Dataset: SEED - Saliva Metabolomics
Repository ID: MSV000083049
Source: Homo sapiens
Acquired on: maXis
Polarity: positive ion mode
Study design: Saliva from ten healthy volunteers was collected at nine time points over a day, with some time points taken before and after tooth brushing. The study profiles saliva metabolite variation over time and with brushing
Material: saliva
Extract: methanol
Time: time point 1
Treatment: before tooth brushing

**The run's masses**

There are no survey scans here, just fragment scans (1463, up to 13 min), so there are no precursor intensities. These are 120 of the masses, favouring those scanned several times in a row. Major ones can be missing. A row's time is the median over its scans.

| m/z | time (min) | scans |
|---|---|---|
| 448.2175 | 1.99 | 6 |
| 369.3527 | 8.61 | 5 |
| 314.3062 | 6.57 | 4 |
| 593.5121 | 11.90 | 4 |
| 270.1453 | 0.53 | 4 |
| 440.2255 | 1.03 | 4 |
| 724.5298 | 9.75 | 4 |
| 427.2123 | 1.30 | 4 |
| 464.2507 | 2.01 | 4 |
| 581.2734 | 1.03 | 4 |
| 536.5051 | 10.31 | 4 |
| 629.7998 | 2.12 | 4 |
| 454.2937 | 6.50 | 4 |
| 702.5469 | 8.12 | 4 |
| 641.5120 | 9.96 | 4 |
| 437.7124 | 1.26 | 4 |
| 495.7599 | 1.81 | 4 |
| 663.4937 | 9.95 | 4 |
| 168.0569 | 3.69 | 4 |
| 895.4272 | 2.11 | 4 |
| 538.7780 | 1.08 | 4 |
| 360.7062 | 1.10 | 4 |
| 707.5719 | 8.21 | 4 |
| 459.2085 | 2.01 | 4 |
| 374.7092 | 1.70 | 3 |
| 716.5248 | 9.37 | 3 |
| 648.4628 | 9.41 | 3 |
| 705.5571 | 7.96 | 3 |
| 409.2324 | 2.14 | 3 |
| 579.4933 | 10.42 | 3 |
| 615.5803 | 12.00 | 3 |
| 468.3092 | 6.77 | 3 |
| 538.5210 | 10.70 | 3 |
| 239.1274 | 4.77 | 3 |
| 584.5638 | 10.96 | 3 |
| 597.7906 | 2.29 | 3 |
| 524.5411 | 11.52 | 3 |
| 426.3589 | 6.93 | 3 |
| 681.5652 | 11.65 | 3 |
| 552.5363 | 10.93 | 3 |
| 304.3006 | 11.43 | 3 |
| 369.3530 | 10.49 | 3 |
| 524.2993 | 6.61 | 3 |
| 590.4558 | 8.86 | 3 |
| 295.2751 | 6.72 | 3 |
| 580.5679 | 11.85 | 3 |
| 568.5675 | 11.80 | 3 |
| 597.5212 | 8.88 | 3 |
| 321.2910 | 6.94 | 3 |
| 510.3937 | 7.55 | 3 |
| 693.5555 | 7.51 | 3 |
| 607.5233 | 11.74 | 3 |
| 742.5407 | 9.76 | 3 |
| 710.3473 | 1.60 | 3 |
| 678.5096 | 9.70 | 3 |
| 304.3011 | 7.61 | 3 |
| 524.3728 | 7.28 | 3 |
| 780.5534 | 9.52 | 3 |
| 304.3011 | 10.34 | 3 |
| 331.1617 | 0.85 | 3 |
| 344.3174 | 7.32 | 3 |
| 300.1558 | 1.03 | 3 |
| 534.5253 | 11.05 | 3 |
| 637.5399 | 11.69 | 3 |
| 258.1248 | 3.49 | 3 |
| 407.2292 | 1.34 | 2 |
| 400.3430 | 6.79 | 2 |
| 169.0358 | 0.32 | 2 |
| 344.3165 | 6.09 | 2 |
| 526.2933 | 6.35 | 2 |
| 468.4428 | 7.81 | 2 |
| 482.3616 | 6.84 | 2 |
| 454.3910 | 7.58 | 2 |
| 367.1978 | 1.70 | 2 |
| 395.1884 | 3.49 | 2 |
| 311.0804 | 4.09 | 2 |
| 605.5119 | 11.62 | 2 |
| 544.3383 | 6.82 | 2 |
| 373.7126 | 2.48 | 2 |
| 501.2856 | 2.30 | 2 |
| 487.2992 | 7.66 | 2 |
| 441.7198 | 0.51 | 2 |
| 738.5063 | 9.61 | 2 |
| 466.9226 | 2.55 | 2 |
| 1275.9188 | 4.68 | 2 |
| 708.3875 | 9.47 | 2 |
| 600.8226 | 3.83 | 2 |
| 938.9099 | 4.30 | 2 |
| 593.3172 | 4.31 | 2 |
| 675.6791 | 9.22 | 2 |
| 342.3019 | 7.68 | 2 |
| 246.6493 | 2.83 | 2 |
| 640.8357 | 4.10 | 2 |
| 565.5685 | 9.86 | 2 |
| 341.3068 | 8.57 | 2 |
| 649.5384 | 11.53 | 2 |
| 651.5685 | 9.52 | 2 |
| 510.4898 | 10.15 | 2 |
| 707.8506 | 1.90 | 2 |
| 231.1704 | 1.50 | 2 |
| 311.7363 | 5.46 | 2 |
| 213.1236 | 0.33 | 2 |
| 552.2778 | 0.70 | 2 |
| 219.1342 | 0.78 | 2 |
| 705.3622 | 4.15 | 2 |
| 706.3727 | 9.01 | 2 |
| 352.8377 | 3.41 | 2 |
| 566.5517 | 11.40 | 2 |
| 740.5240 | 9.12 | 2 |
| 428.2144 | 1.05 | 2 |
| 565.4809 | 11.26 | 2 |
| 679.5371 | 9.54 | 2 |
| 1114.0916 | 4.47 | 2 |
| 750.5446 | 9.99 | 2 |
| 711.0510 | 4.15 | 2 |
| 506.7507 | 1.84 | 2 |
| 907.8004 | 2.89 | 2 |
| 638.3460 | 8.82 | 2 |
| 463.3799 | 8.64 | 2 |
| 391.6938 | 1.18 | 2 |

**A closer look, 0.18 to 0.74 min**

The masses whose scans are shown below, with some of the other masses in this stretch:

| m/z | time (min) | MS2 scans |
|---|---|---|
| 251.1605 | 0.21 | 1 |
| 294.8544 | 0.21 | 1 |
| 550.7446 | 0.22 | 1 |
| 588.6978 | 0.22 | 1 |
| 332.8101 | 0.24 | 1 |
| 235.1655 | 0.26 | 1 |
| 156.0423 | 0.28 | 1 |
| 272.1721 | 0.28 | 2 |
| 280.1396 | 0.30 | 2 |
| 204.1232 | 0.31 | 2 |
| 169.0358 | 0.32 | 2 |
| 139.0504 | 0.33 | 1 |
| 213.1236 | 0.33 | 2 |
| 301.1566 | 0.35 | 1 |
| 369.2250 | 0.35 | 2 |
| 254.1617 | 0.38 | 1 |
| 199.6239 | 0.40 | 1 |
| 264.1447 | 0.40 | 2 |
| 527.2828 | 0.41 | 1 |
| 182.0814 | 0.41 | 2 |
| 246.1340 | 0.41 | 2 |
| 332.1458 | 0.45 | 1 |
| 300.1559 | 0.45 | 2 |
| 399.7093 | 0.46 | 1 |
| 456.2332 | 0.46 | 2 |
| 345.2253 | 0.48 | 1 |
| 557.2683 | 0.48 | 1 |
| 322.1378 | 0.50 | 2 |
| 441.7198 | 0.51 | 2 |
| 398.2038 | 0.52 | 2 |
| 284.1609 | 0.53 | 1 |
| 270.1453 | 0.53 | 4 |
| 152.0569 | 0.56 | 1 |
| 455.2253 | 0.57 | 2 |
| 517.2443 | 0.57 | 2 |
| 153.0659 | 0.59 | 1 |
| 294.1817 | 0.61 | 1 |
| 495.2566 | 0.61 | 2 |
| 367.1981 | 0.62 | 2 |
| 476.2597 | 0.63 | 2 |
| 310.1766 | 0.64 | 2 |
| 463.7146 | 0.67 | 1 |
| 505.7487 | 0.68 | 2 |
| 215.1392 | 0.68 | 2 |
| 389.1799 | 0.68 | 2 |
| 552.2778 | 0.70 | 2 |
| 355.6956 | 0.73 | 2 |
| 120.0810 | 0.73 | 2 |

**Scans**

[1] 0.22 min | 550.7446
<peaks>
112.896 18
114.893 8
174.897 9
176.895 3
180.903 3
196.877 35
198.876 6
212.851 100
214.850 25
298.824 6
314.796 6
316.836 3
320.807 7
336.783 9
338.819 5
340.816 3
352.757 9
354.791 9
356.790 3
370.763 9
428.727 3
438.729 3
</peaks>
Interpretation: Likely inorganic or metal-containing ion. Estimated probability 0.65.

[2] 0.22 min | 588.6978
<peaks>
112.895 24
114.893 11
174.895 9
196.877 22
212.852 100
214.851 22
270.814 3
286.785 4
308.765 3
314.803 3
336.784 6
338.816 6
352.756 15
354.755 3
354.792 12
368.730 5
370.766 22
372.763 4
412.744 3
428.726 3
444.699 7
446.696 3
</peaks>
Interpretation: Likely inorganic or metal-containing ion. Estimated probability 0.65.

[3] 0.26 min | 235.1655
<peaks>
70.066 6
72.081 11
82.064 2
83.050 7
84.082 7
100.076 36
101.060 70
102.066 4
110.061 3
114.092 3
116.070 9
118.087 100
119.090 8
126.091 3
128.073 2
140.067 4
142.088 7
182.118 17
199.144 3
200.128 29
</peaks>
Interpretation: Composition C10H23N2O4+; not identified further. Estimated probability 1.00.

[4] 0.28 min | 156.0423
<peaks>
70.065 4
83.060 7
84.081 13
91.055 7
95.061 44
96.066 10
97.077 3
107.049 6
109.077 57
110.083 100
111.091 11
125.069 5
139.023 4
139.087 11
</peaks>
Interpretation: Ion formula probably C5H11KNO2+. Another ion of the same compound would help confirm this. Much of the strong signal is not assigned to this ion.

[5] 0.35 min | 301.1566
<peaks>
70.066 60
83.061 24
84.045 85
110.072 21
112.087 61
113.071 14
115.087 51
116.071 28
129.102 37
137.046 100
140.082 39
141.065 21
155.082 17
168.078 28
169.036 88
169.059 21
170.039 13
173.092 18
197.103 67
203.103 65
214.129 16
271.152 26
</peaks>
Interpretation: Small ions: 116.071 C5H10NO2+, 115.087 C5H11N2O+, 84.045 C4H6NO+, 83.061 C4H7N2+, 70.066 C4H8N+. Commonly read as 84.045 (glutamate or glutamine fragment), 70.066 (proline immonium), though other structures fit.

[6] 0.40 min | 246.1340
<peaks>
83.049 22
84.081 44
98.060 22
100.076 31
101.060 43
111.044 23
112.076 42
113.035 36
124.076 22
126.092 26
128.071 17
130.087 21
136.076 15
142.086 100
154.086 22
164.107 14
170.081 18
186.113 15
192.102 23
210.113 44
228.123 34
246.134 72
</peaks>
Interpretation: Composition C11H20NO5+; not identified further. Estimated probability 0.98.

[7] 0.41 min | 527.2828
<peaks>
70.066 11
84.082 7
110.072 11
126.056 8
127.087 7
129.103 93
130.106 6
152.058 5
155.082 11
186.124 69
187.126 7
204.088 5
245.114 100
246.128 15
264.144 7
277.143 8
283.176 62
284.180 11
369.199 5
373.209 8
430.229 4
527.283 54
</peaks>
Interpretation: Small ions: 155.082 C7H11N2O2+, 129.103 C6H13N2O+, 127.087 C6H11N2O+, 126.056 C6H8NO2+, 70.066 C4H8N+.

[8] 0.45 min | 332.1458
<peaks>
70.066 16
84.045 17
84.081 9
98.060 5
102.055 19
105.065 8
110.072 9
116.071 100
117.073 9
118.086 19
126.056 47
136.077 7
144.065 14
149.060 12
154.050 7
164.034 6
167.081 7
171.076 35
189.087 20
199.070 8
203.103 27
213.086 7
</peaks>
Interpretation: Likely formula C13H21N3O7 ([M+H]+, ion C13H22N3O7+). Estimated probability 0.97.

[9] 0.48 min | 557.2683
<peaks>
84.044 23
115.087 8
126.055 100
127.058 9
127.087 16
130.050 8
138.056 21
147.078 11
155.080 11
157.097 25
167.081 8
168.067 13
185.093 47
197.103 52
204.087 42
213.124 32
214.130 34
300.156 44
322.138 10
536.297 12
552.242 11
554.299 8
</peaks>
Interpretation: Small ions: 138.056 C7H8NO2+, 127.087 C6H11N2O+, 126.055 C6H8NO2+, 115.087 C5H11N2O+, 84.044 C4H6NO+. Commonly read as 84.044 (glutamate or glutamine fragment), though other structures fit.

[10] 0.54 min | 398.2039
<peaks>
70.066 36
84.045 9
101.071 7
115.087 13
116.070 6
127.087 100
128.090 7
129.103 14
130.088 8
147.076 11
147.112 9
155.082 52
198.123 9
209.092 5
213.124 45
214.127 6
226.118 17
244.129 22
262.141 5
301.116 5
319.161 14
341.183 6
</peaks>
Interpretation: Likely formula C17H27N5O6 ([M+H]+, ion C17H28N5O6+). Estimated probability 0.93. Likely class: Polypeptides.
Structure candidates for C17H27N5O6 [M+H]+, most likely first: NCC(=O)N1CCCC1C(=O)N1CCCC1C(=O)NC(CCC(N)=O)C(=O)O (in silico): 0.17 | CC(NC(=O)C1CCCN1C(=O)CN)C(=O)NCC(=O)N1CCCC1C(=O)O: 0.08 | other: 0.75

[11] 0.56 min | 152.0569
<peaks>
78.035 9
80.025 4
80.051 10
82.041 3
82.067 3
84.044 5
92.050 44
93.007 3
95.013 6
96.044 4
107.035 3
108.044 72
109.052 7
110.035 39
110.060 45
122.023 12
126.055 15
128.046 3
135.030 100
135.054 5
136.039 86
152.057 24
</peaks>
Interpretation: Composition C5H6N5O+; not identified further. Estimated probability 1.00.

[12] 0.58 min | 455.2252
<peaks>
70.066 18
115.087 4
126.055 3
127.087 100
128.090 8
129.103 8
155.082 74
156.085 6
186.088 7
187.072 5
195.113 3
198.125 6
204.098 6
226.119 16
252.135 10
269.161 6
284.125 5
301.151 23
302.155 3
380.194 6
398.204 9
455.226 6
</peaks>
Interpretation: Likely formula C19H30N6O7 ([M+H]+, ion C19H31N6O7+). Estimated probability 0.95.
Structure candidates for C19H30N6O7 [M+H]+, most likely first: NCC(=O)N1CCCC1C(=O)N1CCCC1C(=O)NC(CCC(N)=O)C(=O)NCC(=O)O (in silico): 0.21 | other: 0.79

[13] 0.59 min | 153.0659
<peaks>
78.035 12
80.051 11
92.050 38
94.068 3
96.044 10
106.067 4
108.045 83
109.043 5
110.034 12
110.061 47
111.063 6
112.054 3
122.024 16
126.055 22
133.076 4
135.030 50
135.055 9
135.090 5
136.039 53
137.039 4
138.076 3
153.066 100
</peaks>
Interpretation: Losses from the precursor: NH3 to 136.039, HCN to 126.055, HNCO to 110.061, CH3NO to 108.045. Likely N1-Methyl-2-pyridone-5-carboxamide, Cn1cc(C(N)=O)ccc1=O (C7H8N2O2, [M+H]+). Estimated probability 0.88. Likely class: Pyridines and derivatives. This scan alone may not settle the call.
Structure candidates for C7H8N2O2 [M+H]+, most likely first: N1-Methyl-2-pyridone-5-carboxamide, Cn1cc(C(N)=O)ccc1=O: 0.88 | other: 0.12

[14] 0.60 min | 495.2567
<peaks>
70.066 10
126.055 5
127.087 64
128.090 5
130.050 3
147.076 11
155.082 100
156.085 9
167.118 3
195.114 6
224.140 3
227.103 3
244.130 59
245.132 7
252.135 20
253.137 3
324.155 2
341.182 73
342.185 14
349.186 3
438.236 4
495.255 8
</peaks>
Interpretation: Likely formula C22H34N6O7 ([M+H]+, ion C22H35N6O7+). Estimated probability 1.00. Likely class: Polypeptides.
Structure candidates for C22H34N6O7 [M+H]+, most likely first: NCC(=O)N1CCCC1C(=O)N1CCCC1C(=O)N1CCCC1C(=O)NC(CCC(N)=O)C(=O)O (in silico): 0.23 | other: 0.77

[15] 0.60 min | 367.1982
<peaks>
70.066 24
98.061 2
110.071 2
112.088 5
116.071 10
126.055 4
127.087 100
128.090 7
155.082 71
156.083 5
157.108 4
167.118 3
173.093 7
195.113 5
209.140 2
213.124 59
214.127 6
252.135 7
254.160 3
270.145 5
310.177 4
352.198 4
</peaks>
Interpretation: Tentatively NCC(=O)N1CCCC1C(=O)N1CCCC1C(=O)N1CCCC1C(=O)O or a related isomer (C17H26N4O5, [M+H]+). Estimated probability 0.64.

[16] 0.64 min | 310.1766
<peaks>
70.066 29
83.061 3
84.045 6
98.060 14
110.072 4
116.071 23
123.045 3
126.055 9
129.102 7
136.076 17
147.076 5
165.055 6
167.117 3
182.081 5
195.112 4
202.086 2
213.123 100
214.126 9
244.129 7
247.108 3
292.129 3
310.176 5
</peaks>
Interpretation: [M+H]+ of C15H23N3O4; probably Pro-Pro-Pro, O=C(O)C1CCCN1C(=O)C1CCCN1C(=O)C1CCCN1 or a near isomer. Estimated probability 0.74. Likely class: Polypeptides.

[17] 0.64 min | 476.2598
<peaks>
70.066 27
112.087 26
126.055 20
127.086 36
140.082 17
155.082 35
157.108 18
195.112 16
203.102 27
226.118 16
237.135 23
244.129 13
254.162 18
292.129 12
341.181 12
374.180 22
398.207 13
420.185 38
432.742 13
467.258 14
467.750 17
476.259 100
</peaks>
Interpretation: Small ions: 157.108 C6H13N4O+, 126.055 C6H8NO2+, 112.087 C5H10N3+, 70.066 C4H8N+. Commonly read as 70.066 (proline immonium), though other structures fit.

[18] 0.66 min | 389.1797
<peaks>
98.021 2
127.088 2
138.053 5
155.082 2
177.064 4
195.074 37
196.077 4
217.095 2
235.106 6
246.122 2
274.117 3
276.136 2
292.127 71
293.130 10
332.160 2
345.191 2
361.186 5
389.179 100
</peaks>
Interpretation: Appears at about the same time as scan 15, and the two masses fit one molecule, C17H26N4O5, as [M+H]+ there and [M+Na]+ here. That would make the ion C17H26N4NaO5+.
Structure candidates for C17H26N4O5 [M+Na]+, most likely first: NCC(=O)N1CCCC1C(=O)N1CCCC1C(=O)N1CCCC1C(=O)O: 0.53 | other: 0.47

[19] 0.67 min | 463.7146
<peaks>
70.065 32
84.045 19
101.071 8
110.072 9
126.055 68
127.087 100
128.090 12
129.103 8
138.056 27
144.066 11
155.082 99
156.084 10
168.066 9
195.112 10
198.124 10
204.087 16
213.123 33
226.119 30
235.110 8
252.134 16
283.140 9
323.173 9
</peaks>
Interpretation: Small ions: 155.082 C7H11N2O2+, 138.056 C7H8NO2+, 127.087 C6H11N2O+, 84.045 C4H6NO+, 70.065 C4H8N+. Commonly read as 84.045 (glutamate or glutamine fragment), 70.065 (proline immonium), though other structures fit.

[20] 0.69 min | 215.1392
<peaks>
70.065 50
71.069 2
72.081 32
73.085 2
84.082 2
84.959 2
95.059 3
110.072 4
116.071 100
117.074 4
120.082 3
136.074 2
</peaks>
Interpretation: [M+H]+, C10H18N2O3, CC(C)C(N)C(=O)N1CCCC1C(=O)O, Valylproline [level 2]

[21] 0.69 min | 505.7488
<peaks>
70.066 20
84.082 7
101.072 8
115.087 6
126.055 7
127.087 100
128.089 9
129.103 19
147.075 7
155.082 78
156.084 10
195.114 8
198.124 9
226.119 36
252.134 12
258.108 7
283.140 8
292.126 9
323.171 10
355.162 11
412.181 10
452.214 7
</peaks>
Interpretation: Small ions: 155.082 C7H11N2O2+, 129.103 C6H13N2O+, 127.087 C6H11N2O+, 84.082 C5H10N+, 70.066 C4H8N+. Commonly read as 70.066 (proline immonium), though other structures fit.

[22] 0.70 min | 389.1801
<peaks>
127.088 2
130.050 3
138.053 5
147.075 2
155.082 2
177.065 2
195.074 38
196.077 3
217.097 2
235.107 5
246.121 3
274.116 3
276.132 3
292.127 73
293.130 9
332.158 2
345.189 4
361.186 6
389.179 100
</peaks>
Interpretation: Comes out with scan 15, and together they fit one molecule, C17H26N4O5, as [M+H]+ there and [M+Na]+ here. That would make the ion C17H26N4NaO5+.
Structure candidates for C17H26N4O5 [M+Na]+, most likely first: NCC(=O)N1CCCC1C(=O)N1CCCC1C(=O)N1CCCC1C(=O)O: 0.53 | other: 0.47

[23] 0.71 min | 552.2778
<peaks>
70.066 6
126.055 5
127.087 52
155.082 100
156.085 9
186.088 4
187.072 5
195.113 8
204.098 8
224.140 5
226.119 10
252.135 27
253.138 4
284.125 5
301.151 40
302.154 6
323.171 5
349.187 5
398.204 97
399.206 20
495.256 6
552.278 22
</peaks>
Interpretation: Likely formula C24H37N7O8 ([M+H]+, ion C24H38N7O8+). Estimated probability 0.98.
Structure candidates for C24H37N7O8 [M+H]+, most likely first: NCC(=O)N1CCCC1C(=O)N1CCCC1C(=O)N1CCCC1C(=O)NC(CCC(N)=O)C(=O)NCC(=O)O (in silico): 0.22 | other: 0.78

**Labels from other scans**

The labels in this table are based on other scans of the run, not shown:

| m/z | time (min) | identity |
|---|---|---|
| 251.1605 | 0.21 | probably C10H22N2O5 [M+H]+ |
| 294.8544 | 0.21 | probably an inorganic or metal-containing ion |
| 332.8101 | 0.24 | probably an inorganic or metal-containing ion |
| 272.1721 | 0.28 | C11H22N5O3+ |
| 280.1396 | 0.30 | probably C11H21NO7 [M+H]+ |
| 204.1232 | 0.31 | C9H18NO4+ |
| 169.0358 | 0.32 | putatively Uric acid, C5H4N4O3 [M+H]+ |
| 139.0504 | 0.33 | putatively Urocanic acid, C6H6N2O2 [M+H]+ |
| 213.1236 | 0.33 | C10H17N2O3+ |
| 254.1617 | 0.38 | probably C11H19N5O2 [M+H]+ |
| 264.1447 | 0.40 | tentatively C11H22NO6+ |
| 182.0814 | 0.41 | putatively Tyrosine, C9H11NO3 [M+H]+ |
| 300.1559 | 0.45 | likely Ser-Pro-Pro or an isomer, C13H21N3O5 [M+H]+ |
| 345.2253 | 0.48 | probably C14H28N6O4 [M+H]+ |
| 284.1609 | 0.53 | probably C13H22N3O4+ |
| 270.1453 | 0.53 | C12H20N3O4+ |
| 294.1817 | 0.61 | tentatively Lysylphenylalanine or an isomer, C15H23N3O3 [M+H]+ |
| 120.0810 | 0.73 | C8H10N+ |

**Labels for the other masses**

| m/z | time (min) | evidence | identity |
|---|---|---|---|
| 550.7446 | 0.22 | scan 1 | probably an inorganic or metal-containing ion |
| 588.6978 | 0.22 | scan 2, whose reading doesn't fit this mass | unassigned |
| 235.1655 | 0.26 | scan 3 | C10H23N2O4+ |
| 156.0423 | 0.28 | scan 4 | tentatively C5H11KNO2+ (the spectrum may be mixed) |
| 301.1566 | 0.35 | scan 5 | unassigned |
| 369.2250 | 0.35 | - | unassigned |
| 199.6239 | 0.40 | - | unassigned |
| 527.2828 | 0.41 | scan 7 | unassigned |
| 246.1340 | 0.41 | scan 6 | C11H20NO5+ |
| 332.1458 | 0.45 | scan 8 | probably C13H21N3O7 [M+H]+ |
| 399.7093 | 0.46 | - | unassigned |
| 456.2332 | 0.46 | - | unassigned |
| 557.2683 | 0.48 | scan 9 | unassigned |
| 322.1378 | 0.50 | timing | probably [M+Na]+ of the molecule that gives 300.1559 (likely Ser-Pro-Pro or an isomer) |
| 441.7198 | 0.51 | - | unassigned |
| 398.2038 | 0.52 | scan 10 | probably C17H27N5O6 [M+H]+ |
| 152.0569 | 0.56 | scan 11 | C5H6N5O+ |
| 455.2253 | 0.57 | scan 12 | probably C19H30N6O7 [M+H]+ |
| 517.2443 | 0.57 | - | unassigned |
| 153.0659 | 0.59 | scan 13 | likely N1-Methyl-2-pyridone-5-carboxamide, C7H8N2O2 [M+H]+ |
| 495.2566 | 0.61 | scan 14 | probably C22H34N6O7 [M+H]+ |
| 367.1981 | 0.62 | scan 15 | tentatively NCC(=O)N1CCCC1C(=O)N1CCCC1C(=O)N1CCCC1C(=O)O or an isomer, C17H26N4O5 [M+H]+ |
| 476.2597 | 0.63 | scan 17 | unassigned |
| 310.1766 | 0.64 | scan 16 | likely Pro-Pro-Pro or an isomer, C15H23N3O4 [M+H]+ |
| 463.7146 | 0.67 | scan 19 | unassigned |
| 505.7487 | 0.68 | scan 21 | unassigned |
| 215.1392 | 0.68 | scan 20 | putatively Valylproline, C10H18N2O3 [M+H]+ |
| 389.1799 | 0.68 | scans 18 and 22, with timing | probably [M+Na]+ of the molecule that gives 367.1981 (tentatively NCC(=O)N1CCCC1C(=O)N1CCCC1C(=O)N1CCCC1C(=O)O or an isomer) |
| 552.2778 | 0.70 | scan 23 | probably C24H37N7O8 [M+H]+ |
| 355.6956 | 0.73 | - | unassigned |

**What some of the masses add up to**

- At 0.45 min, 2 masses probably come from one molecule, likely Ser-Pro-Pro or an isomer (C13H21N3O5): 300.1559 [M+H]+ and 322.1378 [M+Na]+.
- At 0.62 min, 2 masses probably come from one molecule, tentatively NCC(=O)N1CCCC1C(=O)N1CCCC1C(=O)N1CCCC1C(=O)O or an isomer (C17H26N4O5): 367.1981 [M+H]+ and 389.1799 [M+Na]+.